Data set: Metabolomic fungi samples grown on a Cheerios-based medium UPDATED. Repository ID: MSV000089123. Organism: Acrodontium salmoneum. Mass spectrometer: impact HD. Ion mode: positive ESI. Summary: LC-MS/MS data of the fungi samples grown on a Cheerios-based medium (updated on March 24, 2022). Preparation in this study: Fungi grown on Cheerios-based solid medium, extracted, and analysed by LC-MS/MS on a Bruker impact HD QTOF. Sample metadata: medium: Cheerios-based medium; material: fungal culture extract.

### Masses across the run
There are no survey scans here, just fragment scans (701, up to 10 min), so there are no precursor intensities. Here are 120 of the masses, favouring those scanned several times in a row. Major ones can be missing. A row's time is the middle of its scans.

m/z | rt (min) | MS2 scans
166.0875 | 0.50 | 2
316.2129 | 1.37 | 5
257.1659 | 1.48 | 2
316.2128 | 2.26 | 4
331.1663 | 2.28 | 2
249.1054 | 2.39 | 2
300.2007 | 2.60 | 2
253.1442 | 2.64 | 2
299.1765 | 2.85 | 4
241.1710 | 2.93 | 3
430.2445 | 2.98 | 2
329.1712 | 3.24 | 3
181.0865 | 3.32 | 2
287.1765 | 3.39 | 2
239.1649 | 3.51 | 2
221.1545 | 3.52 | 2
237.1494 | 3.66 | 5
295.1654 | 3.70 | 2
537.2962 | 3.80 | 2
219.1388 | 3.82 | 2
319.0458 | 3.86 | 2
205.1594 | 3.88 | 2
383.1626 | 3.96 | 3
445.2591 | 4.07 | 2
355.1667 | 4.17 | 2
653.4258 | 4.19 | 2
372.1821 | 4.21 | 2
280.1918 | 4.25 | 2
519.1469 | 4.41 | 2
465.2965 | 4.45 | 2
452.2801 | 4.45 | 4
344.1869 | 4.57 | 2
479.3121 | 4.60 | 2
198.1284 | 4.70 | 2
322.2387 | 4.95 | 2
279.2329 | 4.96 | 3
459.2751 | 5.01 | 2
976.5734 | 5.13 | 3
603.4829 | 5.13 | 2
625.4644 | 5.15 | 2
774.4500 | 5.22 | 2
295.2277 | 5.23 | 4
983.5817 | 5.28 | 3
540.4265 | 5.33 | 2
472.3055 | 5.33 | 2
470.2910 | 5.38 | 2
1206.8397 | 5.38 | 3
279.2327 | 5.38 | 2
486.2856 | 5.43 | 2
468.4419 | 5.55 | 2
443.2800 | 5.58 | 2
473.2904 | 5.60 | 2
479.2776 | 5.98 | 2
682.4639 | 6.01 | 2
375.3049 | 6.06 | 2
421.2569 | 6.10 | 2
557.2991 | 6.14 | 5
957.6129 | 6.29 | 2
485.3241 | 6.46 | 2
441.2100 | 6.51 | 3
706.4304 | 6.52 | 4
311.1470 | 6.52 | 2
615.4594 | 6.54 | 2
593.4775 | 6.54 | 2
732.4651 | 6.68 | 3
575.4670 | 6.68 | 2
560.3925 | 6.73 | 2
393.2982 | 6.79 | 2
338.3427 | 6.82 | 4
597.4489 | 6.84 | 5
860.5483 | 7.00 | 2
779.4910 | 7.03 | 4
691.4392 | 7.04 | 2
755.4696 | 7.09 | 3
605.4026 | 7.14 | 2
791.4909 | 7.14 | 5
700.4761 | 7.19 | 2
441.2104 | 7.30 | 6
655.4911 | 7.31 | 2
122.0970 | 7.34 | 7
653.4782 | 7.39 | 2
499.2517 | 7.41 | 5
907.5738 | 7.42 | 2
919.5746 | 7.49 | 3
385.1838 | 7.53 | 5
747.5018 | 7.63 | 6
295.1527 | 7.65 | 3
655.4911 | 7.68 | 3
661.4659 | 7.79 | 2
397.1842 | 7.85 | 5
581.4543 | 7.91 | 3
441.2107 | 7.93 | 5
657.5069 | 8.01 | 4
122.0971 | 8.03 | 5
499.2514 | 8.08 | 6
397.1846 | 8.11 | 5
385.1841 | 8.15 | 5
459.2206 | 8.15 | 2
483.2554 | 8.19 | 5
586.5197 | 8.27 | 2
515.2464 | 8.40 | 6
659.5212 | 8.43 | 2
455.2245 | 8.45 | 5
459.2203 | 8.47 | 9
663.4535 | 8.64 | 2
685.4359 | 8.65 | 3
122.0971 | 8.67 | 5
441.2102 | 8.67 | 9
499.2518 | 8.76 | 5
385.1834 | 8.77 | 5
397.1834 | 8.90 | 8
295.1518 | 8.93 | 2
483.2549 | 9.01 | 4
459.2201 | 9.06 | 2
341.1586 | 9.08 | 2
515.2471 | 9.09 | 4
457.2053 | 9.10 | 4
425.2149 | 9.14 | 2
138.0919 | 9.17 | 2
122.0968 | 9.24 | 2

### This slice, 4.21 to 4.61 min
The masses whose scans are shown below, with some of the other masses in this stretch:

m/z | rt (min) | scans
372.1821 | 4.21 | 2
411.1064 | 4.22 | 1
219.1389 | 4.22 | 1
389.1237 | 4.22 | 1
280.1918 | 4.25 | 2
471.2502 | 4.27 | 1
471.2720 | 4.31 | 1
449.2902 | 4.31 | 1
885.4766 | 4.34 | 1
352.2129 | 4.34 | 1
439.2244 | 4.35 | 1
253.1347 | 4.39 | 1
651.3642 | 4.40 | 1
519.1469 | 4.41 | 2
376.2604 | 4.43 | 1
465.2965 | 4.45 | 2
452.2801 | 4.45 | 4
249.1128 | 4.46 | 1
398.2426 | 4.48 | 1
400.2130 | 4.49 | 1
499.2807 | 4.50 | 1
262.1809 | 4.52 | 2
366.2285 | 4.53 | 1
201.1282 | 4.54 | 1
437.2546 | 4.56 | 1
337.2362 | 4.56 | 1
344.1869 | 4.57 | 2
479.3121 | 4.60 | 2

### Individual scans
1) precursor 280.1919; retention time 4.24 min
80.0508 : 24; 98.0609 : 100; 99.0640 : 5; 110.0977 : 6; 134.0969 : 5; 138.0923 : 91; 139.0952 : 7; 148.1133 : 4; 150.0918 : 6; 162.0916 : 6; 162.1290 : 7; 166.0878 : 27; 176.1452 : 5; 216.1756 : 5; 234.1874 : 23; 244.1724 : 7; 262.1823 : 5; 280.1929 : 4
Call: C16H26NO3+; most likely C16H25NO3 as [M+H]+. No structure assigned. Estimated probability 0.82.
Peaks:
- 280.1929 = precursor
- 262.1823 = C16H24NO2+ (loss of H2O)
- 234.1874 = C15H24NO+ (loss of CH2O2)
- 216.1756 = C15H22N+ (loss of CH2O2 + H2O)
- 166.0878 = C9H12NO2+
- 162.1290 = C11H16N+
- 162.0916 = C10H12NO+
- 150.0918 = C9H12NO+
- 148.1133 = C10H14N+
- 138.0923 = C8H12NO+
- 134.0969 = C9H12N+
- 110.0977 = C7H12N+
- 98.0609 = C5H8NO+

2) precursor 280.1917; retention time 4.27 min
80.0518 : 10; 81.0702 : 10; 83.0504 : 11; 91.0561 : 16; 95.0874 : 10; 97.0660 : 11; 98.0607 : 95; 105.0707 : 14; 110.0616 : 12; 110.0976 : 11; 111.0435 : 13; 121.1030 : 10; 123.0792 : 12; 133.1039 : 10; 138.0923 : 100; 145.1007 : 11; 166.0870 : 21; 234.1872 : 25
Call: C16H26NO3+; most likely C16H25NO3 as [M+H]+. No structure assigned. Estimated probability 0.78.
Peaks:
- 234.1872 = C15H24NO+ (loss of CH2O2)
- 166.0870 = C9H12NO2+
- 138.0923 = C8H12NO+
- 110.0976 = C7H12N+
- 105.0707 = C8H9+
- 98.0607 = C5H8NO+
- 97.0660 = C6H9O+
- 83.0504 = C5H7O+
- 81.0702 = C6H9+

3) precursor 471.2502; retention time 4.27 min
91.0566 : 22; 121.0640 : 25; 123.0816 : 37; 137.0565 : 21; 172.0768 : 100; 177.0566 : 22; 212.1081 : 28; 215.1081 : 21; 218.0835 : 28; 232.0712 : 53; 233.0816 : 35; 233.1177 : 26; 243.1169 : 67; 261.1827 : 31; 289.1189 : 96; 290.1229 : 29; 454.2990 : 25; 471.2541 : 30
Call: C26H35N2O6+; most likely C26H34N2O6 as [M+H]+. No structure assigned. A better scan would help confirm this. Estimated probability 0.78.
Peaks:
- 471.2541 = precursor
- 289.1189 = C15H17N2O4+
- 261.1827 = C12H25N2O4+
- 243.1169 = C19H15+
- 233.1177 = C14H17O3+
- 233.0816 = C13H13O4+
- 215.1081 = C14H15O2+
- 212.1081 = C14H14NO+
- 172.0768 = C11H10NO+

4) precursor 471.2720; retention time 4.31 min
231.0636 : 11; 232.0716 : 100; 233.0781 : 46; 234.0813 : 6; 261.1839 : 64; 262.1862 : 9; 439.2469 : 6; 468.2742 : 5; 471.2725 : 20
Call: C26H40NaO6+; most likely C26H40O6 as [M+Na]+. No structure assigned. Estimated probability 0.98. Class: Prenol lipids.
Peaks:
- 471.2725 = precursor
- 439.2469 = C25H36NaO5+ (loss of CH4O)
- 261.1839 = C15H26NaO2+
- 232.0716 = C11H13NaO4+•
- 231.0636 = C11H12NaO4+

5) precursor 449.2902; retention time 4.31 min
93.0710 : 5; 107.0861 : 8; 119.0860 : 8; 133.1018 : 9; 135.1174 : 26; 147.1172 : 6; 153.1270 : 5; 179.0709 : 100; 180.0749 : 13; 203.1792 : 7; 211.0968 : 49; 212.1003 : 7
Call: Elutes with scan 4, and together they fit one molecule, C26H40O6, as [M+Na]+ there and [M+H]+ here. Tentatively COC(=O)C1=C(C)C(C)(CC=C(C)CCC=C(C)CCC(O)C(C)(C)O)C(O)=C(C)C1=O (C26H40O6, [M+H]+). Estimated probability 0.62. Class: Prenol lipids.
Peaks:
- 211.0968 = C11H15O4+
- 179.0709 = C10H11O3+
- 147.1172 = C11H15+
- 135.1174 = C10H15+
- 133.1018 = C10H13+
- 119.0860 = C9H11+
- 107.0861 = C8H11+
- 93.0710 = C7H9+
Ranked candidates for C26H40O6 [M+H]+:
- COC(=O)C1=C(C)C(C)(CC=C(C)CCC=C(C)CCC(O)C(C)(C)O)C(O)=C(C)C1=O: 62%
- COC(=O)C1=C(C)C(C)(CC=C(C)CCC2C(C)(O)CCC(O)C2(C)C)C(=O)C(C)=C1O: 7%
- other: 31%

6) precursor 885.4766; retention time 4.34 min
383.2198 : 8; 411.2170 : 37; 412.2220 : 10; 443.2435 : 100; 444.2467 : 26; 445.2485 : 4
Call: Ion formula C52H69O12+; adduct and structure open. Estimated probability 0.93.
Peaks:
- 443.2435 = C26H35O6+
- 411.2170 = C25H31O5+

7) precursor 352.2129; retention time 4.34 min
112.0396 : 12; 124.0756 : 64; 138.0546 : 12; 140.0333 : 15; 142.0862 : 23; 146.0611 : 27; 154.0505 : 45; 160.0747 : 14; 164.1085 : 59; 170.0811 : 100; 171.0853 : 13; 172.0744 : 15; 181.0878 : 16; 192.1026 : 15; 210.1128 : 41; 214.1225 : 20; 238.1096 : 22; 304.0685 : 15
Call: C19H30NO5+; most likely C19H29NO5 as [M+H]+. No structure assigned. Estimated probability 0.82.
Peaks:
- 210.1128 = C11H16NO3+
- 192.1026 = C11H14NO2+
- 170.0811 = C8H12NO3+
- 164.1085 = C10H14NO+
- 154.0505 = C7H8NO3+
- 146.0611 = C9H8NO+
- 142.0862 = C7H12NO2+
- 138.0546 = C7H8NO2+
- 124.0756 = C7H10NO+
- 112.0396 = C5H6NO2+

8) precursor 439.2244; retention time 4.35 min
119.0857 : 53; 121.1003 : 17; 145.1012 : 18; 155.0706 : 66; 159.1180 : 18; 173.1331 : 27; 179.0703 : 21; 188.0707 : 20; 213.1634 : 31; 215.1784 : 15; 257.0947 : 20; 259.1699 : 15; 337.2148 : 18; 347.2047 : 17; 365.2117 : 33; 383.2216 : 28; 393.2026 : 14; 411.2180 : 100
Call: Fragments with one fitting formula: 173.1331 C13H17+, 159.1180 C12H15+, 145.1012 C11H13+, 119.0857 C9H11+.

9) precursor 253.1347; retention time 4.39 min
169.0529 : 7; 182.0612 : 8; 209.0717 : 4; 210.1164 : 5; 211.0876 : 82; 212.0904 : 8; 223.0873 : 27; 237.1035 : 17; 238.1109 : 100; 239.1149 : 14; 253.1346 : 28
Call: C16H17N2O+; most likely C16H16N2O as [M+H]+. No structure assigned. Estimated probability 0.92.
Peaks:
- 253.1346 = precursor
- 238.1109 = C15H14N2O+•
- 237.1035 = C15H13N2O+ (loss of CH4)
- 223.0873 = C14H11N2O+ (loss of C2H6)
- 211.0876 = C13H11N2O+ (loss of C3H6)
- 209.0717 = C13H9N2O+ (loss of C3H8)
- 182.0612 = C12H8NO+ (loss of C4H9N)

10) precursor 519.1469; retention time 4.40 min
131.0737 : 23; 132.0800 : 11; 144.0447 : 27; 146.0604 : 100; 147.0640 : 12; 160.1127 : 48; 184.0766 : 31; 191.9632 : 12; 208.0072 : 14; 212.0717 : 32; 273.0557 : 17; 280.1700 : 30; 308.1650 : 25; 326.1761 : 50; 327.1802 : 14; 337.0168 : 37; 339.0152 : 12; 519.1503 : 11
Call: Fragments with one fitting formula: 160.1127 C11H14N+.

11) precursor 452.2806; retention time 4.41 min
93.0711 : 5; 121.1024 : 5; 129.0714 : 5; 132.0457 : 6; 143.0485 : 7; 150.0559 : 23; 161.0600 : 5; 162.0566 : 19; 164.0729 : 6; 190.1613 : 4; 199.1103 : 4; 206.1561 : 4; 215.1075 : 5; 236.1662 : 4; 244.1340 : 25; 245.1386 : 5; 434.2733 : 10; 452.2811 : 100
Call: Fragments with one fitting formula: 121.1024 C9H13+.

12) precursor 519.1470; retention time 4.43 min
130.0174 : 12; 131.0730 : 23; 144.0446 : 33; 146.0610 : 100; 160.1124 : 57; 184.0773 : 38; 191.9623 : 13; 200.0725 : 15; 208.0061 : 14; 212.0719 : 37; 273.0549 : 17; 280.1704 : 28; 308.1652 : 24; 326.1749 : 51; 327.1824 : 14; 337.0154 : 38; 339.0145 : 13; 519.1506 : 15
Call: Fragments with one fitting formula: 160.1124 C11H14N+.

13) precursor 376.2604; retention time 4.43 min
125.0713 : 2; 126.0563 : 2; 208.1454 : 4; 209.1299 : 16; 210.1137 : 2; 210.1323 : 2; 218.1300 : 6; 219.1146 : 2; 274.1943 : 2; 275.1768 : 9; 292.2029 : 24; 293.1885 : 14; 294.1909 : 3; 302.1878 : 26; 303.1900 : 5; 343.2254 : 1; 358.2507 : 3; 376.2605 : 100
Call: Likely CC(C)(C)C(=O)Nc1cc(NC(=O)C(C)(C)C)cc(NC(=O)C(C)(C)C)c1 (C21H33N3O3, [M+H]+). Estimated probability 0.71. Class: Benzene and substituted derivatives.
Peaks:
- 376.2605 = precursor
- 358.2507 = C21H32N3O2+ (loss of H2O)
- 302.1878 = C17H24N3O2+ (loss of C4H10O)
- 293.1885 = C16H25N2O3+ (loss of C5H9N)
- 292.2029 = C16H26N3O2+ (*Nc1cc(NC(=O)C(C)(C)C)cc(NC(=O)C(C)(C)C)c1)
- 275.1768 = C16H23N2O2+ (*c1cc(NC(=O)C(C)(C)C)cc(NC(=O)C(C)(C)C)c1)
- 219.1146 = C12H15N2O2+
- 218.1300 = C12H16N3O+
- 210.1137 = C11H16NO3+
- 209.1299 = C11H17N2O2+
- 208.1454 = C11H18N3O+
- 126.0563 = C6H8NO2+
- 125.0713 = C6H9N2O+
Ranked candidates for C21H33N3O3 [M+H]+:
- CC(C)(C)C(=O)Nc1cc(NC(=O)C(C)(C)C)cc(NC(=O)C(C)(C)C)c1: 71%
- other: 29%

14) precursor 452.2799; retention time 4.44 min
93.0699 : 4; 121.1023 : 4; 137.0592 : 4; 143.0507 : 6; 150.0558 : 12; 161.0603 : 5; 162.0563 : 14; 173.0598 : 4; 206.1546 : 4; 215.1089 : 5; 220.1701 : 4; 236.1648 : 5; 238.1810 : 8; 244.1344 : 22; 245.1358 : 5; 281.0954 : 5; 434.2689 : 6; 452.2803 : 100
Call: Tentative composition C28H38NO4+. Estimated probability 0.68.
Peaks:
- 452.2803 = precursor
- 434.2689 = C28H36NO3+ (loss of H2O)
- 244.1344 = C15H18NO2+
- 238.1810 = C14H24NO2+
- 236.1648 = C14H22NO2+
- 220.1701 = C14H22NO+
- 206.1546 = C13H20NO+
- 173.0598 = C11H9O2+
- 162.0563 = C9H8NO2+
- 161.0603 = C10H9O2+
- 150.0558 = C8H8NO2+
- 143.0507 = C10H7O+
- 121.1023 = C9H13+
- 93.0699 = C7H9+

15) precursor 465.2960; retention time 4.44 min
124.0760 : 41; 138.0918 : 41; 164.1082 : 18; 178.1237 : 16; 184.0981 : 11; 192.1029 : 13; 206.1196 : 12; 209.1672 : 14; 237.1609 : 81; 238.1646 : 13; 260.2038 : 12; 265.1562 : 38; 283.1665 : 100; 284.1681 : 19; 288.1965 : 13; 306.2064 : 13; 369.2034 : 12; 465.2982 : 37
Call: Fragments with one fitting formula: 164.1082 C10H14NO+, 138.0918 C8H12NO+, 124.0760 C7H10NO+.

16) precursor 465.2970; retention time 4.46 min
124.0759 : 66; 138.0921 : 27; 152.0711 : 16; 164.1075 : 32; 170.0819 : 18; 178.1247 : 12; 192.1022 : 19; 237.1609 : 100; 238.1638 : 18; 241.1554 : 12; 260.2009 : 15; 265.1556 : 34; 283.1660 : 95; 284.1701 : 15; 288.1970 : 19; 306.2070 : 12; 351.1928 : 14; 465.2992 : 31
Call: Tentative formulas, best first: C25H41N2O6+ 0.50. Fragments with one fitting formula: 170.0819 C8H12NO3+, 152.0711 C8H10NO2+, 138.0921 C8H12NO+.

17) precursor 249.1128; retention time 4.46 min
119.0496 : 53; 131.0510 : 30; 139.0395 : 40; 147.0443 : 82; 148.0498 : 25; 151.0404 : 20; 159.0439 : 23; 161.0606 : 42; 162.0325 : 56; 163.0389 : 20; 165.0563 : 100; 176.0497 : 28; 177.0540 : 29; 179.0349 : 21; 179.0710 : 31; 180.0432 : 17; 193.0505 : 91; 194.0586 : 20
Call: C14H17O4+; most likely C14H16O4 as [M+H]+. No structure assigned. Estimated probability 0.76.
Peaks:
- 194.0586 = C10H10O4+•
- 193.0505 = C10H9O4+ (loss of C4H8)
- 180.0432 = C9H8O4+•
- 179.0710 = C10H11O3+ (loss of C4H6O)
- 179.0349 = C9H7O4+ (loss of C5H10)
- 165.0563 = C9H9O3+ (loss of C5H8O)
- 162.0325 = C9H6O3+•
- 161.0606 = C10H9O2+ (loss of C4H8O2)
- 159.0439 = C10H7O2+ (loss of C4H10O2)
- 151.0404 = C8H7O3+ (loss of C6H10O)
- 147.0443 = C9H7O2+
- 139.0395 = C7H7O3+
- 119.0496 = C8H7O+

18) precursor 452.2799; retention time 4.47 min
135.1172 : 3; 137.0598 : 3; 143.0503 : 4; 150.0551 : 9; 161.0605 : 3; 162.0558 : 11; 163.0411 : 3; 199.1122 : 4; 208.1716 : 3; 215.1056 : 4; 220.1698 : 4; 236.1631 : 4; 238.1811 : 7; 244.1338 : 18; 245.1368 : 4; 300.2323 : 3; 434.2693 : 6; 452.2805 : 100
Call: Tentative composition C28H38NO4+. Estimated probability 0.68.
Peaks:
- 452.2805 = precursor
- 434.2693 = C28H36NO3+ (loss of H2O)
- 300.2323 = C20H30NO+
- 244.1338 = C15H18NO2+
- 238.1811 = C14H24NO2+
- 220.1698 = C14H22NO+
- 199.1122 = C14H15O+
- 162.0558 = C9H8NO2+
- 161.0605 = C10H9O2+
- 150.0551 = C8H8NO2+
- 143.0503 = C10H7O+
- 135.1172 = C10H15+

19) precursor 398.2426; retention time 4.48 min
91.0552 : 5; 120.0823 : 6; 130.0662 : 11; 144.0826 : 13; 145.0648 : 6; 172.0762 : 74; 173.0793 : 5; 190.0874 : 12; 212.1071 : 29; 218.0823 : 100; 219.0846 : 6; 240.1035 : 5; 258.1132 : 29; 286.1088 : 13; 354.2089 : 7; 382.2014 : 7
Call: Elutes with scan 13, and the two masses fit one molecule, C21H33N3O3, as [M+H]+ there and [M+Na]+ here. So this ion is probably C21H33N3NaO3+.
Peaks:
- 258.1132 = C15H16NO3+
- 218.0823 = C12H12NO3+
- 212.1071 = C14H14NO+
- 190.0874 = C11H12NO2+
- 172.0762 = C11H10NO+
- 145.0648 = C10H9O+
- 130.0662 = C9H8N+
- 91.0552 = C7H7+

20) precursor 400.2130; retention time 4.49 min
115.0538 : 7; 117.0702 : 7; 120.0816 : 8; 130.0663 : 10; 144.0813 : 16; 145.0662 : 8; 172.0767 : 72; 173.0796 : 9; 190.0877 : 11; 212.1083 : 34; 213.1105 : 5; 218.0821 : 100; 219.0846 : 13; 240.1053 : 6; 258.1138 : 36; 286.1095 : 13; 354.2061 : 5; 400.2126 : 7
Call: C23H30NO5+; most likely C23H29NO5 as [M+H]+. No structure assigned. Estimated probability 0.75.
Peaks:
- 400.2126 = precursor
- 286.1095 = C16H16NO4+
- 258.1138 = C15H16NO3+
- 218.0821 = C12H12NO3+
- 212.1083 = C14H14NO+
- 190.0877 = C11H12NO2+
- 172.0767 = C11H10NO+
- 145.0662 = C10H9O+
- 144.0813 = C10H10N+
- 130.0663 = C9H8N+
- 120.0816 = C8H10N+
- 117.0702 = C9H9+
- 115.0538 = C9H7+

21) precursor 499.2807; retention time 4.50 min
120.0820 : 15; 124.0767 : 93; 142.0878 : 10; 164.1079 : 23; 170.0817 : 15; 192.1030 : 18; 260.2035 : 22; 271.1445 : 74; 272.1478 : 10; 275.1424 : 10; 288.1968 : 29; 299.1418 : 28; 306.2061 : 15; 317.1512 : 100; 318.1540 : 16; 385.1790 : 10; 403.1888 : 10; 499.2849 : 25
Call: Fragments with one fitting formula: 164.1079 C10H14NO+, 124.0767 C7H10NO+, 120.0820 C8H10N+.

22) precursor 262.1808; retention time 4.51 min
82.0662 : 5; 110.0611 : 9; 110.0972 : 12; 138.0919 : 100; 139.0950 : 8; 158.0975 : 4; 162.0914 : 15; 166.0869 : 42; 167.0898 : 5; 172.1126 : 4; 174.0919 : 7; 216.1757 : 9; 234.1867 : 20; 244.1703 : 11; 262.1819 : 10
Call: Ion formula C16H24NO2+; adduct and structure open. Estimated probability 0.98.
Peaks:
- 262.1819 = precursor
- 244.1703 = C16H22NO+ (loss of H2O)
- 234.1867 = C15H24NO+ (loss of CO)
- 216.1757 = C15H22N+ (loss of CH2O2)
- 174.0919 = C11H12NO+ (loss of C5H12O)
- 172.1126 = C12H14N+ (loss of C4H10O2)
- 166.0869 = C9H12NO2+ (loss of C7H12)
- 162.0914 = C10H12NO+
- 158.0975 = C11H12N+
- 138.0919 = C8H12NO+
- 110.0972 = C7H12N+
- 110.0611 = C6H8NO+
- 82.0662 = C5H8N+

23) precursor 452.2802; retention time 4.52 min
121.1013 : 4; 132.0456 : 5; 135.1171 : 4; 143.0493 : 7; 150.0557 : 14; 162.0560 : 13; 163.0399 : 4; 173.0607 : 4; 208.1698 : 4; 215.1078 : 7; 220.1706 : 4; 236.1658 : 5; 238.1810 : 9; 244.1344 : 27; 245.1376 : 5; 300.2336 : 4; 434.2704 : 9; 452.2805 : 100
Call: Tentative composition C28H38NO4+. Estimated probability 0.68.
Peaks:
- 452.2805 = precursor
- 434.2704 = C28H36NO3+ (loss of H2O)
- 300.2336 = C20H30NO+
- 244.1344 = C15H18NO2+
- 238.1810 = C14H24NO2+
- 236.1658 = C14H22NO2+
- 220.1706 = C14H22NO+
- 215.1078 = C14H15O2+
- 208.1698 = C13H22NO+
- 173.0607 = C11H9O2+
- 163.0399 = C9H7O3+
- 162.0560 = C9H8NO2+
- 150.0557 = C8H8NO2+
- 143.0493 = C10H7O+
- 135.1171 = C10H15+
- 132.0456 = C8H6NO+
- 121.1013 = C9H13+

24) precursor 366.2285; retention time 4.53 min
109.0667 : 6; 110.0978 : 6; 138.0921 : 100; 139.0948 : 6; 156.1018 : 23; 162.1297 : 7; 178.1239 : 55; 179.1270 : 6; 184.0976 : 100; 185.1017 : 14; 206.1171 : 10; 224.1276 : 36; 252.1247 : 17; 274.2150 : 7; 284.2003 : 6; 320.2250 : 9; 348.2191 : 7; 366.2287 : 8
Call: Ion formula C20H32NO5+; adduct and structure open. Estimated probability 0.97.
Peaks:
- 366.2287 = precursor
- 348.2191 = C20H30NO4+ (loss of H2O)
- 252.1247 = C13H18NO4+
- 184.0976 = C9H14NO3+
- 178.1239 = C11H16NO+
- 156.1018 = C8H14NO2+
- 138.0921 = C8H12NO+
- 110.0978 = C7H12N+

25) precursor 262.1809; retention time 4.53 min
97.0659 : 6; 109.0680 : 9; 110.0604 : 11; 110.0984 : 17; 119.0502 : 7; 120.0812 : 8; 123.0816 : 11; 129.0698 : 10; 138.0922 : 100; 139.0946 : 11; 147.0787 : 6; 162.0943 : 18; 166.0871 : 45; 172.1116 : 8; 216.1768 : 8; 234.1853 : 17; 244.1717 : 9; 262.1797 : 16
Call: Ion formula C16H24NO2+; adduct and structure open. Estimated probability 0.98.
Peaks:
- 262.1797 = precursor
- 244.1717 = C16H22NO+ (loss of H2O)
- 234.1853 = C15H24NO+ (loss of CO)
- 166.0871 = C9H12NO2+ (loss of C7H12)
- 138.0922 = C8H12NO+
- 129.0698 = C10H9+
- 120.0812 = C8H10N+
- 119.0502 = C8H7O+
- 110.0604 = C6H8NO+
- 97.0659 = C6H9O+

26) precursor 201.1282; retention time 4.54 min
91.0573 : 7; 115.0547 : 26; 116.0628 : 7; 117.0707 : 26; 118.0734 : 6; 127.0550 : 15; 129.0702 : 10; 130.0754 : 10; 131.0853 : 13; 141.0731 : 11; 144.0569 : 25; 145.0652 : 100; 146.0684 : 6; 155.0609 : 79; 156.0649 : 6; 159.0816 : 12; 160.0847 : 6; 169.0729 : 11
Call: C14H17O+; most likely C14H16O as [M+H]+. No structure assigned. Estimated probability 0.98. Class: Naphthalenes.
Peaks:
- 159.0816 = C11H11O+ (loss of C3H6)
- 145.0652 = C10H9O+ (loss of C4H8)
- 144.0569 = C10H8O+•
- 131.0853 = C10H11+ (loss of C4H6O)
- 129.0702 = C10H9+ (loss of C4H8O)
- 127.0550 = C10H7+ (loss of C4H10O)
- 117.0707 = C9H9+ (loss of C5H8O)
- 115.0547 = C9H7+ (loss of C5H10O)
Ranked candidates for C14H16O [M+H]+:
- 2-Isobutoxynaphthalene, CC(C)COc1ccc2ccccc2c1: 22%
- 2-butoxynaphthalene, CCCCOc1ccc2ccccc2c1: 8%
- 1-butoxynaphthalene, CCCCOc1cccc2ccccc12: 4%
- other: 66%

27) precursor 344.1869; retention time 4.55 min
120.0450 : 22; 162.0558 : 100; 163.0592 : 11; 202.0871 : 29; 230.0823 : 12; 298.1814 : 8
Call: Ion formula C20H26NO4+; adduct and structure open. Estimated probability 1.00.
Peaks:
- 298.1814 = C19H24NO2+ (loss of CH2O2)
- 230.0823 = C13H12NO3+
- 202.0871 = C12H12NO2+
- 162.0558 = C9H8NO2+
- 120.0450 = C7H6NO+

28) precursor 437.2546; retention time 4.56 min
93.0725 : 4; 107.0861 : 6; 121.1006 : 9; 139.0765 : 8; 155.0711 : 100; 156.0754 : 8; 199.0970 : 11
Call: C24H37O7+; most likely C24H36O7 as [M+H]+. No structure assigned. Estimated probability 0.80.
Peaks:
- 199.0970 = C10H15O4+
- 155.0711 = C8H11O3+
- 139.0765 = C8H11O2+
- 107.0861 = C8H11+

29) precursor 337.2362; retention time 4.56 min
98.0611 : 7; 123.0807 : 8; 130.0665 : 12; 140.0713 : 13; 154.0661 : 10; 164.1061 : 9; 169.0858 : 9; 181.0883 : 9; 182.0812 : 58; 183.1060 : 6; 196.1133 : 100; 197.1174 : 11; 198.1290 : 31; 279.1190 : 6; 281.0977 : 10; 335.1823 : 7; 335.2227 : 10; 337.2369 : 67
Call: Fragments with one fitting formula: 130.0665 C9H8N+, 98.0611 C5H8NO+.

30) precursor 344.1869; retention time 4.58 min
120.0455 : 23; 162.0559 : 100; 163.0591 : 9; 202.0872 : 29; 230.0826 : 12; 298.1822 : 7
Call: Ion formula C20H26NO4+; adduct and structure open. Estimated probability 1.00.
Peaks:
- 298.1822 = C19H24NO2+ (loss of CH2O2)
- 230.0826 = C13H12NO3+
- 202.0872 = C12H12NO2+
- 162.0559 = C9H8NO2+
- 120.0455 = C7H6NO+

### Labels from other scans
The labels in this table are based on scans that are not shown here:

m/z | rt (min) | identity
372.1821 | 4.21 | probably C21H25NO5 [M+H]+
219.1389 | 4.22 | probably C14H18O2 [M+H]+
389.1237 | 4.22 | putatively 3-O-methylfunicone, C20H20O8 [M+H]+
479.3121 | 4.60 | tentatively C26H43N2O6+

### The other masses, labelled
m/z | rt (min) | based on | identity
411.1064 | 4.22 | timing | probably [M+Na]+ of the molecule that gives 389.1237 (putatively 3-O-methylfunicone)
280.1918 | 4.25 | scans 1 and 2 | probably C16H25NO3 [M+H]+
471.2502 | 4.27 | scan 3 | probably C26H34N2O6 [M+H]+
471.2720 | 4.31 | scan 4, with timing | probably [M+Na]+ of the molecule that gives 449.2902 (C26H40O6)
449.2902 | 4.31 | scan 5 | tentatively COC(=O)C1=C(C)C(C)(CC=C(C)CCC=C(C)CCC(O)C(C)(C)O)C(O)=C(C)C1=O, C26H40O6 [M+H]+
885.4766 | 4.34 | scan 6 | C52H69O12+
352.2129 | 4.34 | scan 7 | probably C19H29NO5 [M+H]+
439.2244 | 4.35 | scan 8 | unassigned
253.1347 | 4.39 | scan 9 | probably C16H16N2O [M+H]+
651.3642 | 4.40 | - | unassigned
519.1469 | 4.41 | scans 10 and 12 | unassigned
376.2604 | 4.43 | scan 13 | likely CC(C)(C)C(=O)Nc1cc(NC(=O)C(C)(C)C)cc(NC(=O)C(C)(C)C)c1, C21H33N3O3 [M+H]+, usually a lab contaminant
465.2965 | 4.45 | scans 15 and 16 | unassigned
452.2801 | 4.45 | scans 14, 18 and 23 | tentatively C28H38NO4+
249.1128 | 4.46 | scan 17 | probably C14H16O4 [M+H]+
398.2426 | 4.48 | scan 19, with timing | probably [M+Na]+ of the molecule that gives 376.2604 (C21H33N3O3), usually a lab contaminant
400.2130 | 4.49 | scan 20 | probably C23H29NO5 [M+H]+
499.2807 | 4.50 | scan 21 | unassigned
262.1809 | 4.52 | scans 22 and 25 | C16H24NO2+
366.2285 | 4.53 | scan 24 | C20H32NO5+
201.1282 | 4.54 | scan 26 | probably C14H16O [M+H]+
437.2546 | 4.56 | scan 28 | probably C24H36O7 [M+H]+
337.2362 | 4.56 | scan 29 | unassigned
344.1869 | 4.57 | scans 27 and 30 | C20H26NO4+

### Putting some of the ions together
- At 4.22 min, 2 masses probably come from one molecule, putatively 3-O-methylfunicone (C20H20O8): 389.1237 [M+H]+ and 411.1064 [M+Na]+.
- At 4.31 min, 2 masses probably come from one molecule, tentatively COC(=O)C1=C(C)C(C)(CC=C(C)CCC=C(C)CCC(O)C(C)(C)O)C(O)=C(C)C1=O (C26H40O6): 449.2902 [M+H]+ and 471.2720 [M+Na]+.
- At 4.43 min, 2 masses probably come from one molecule, likely CC(C)(C)C(=O)Nc1cc(NC(=O)C(C)(C)C)cc(NC(=O)C(C)(C)C)c1 (C21H33N3O3), usually a lab contaminant: 376.2604 [M+H]+ and 398.2426 [M+Na]+.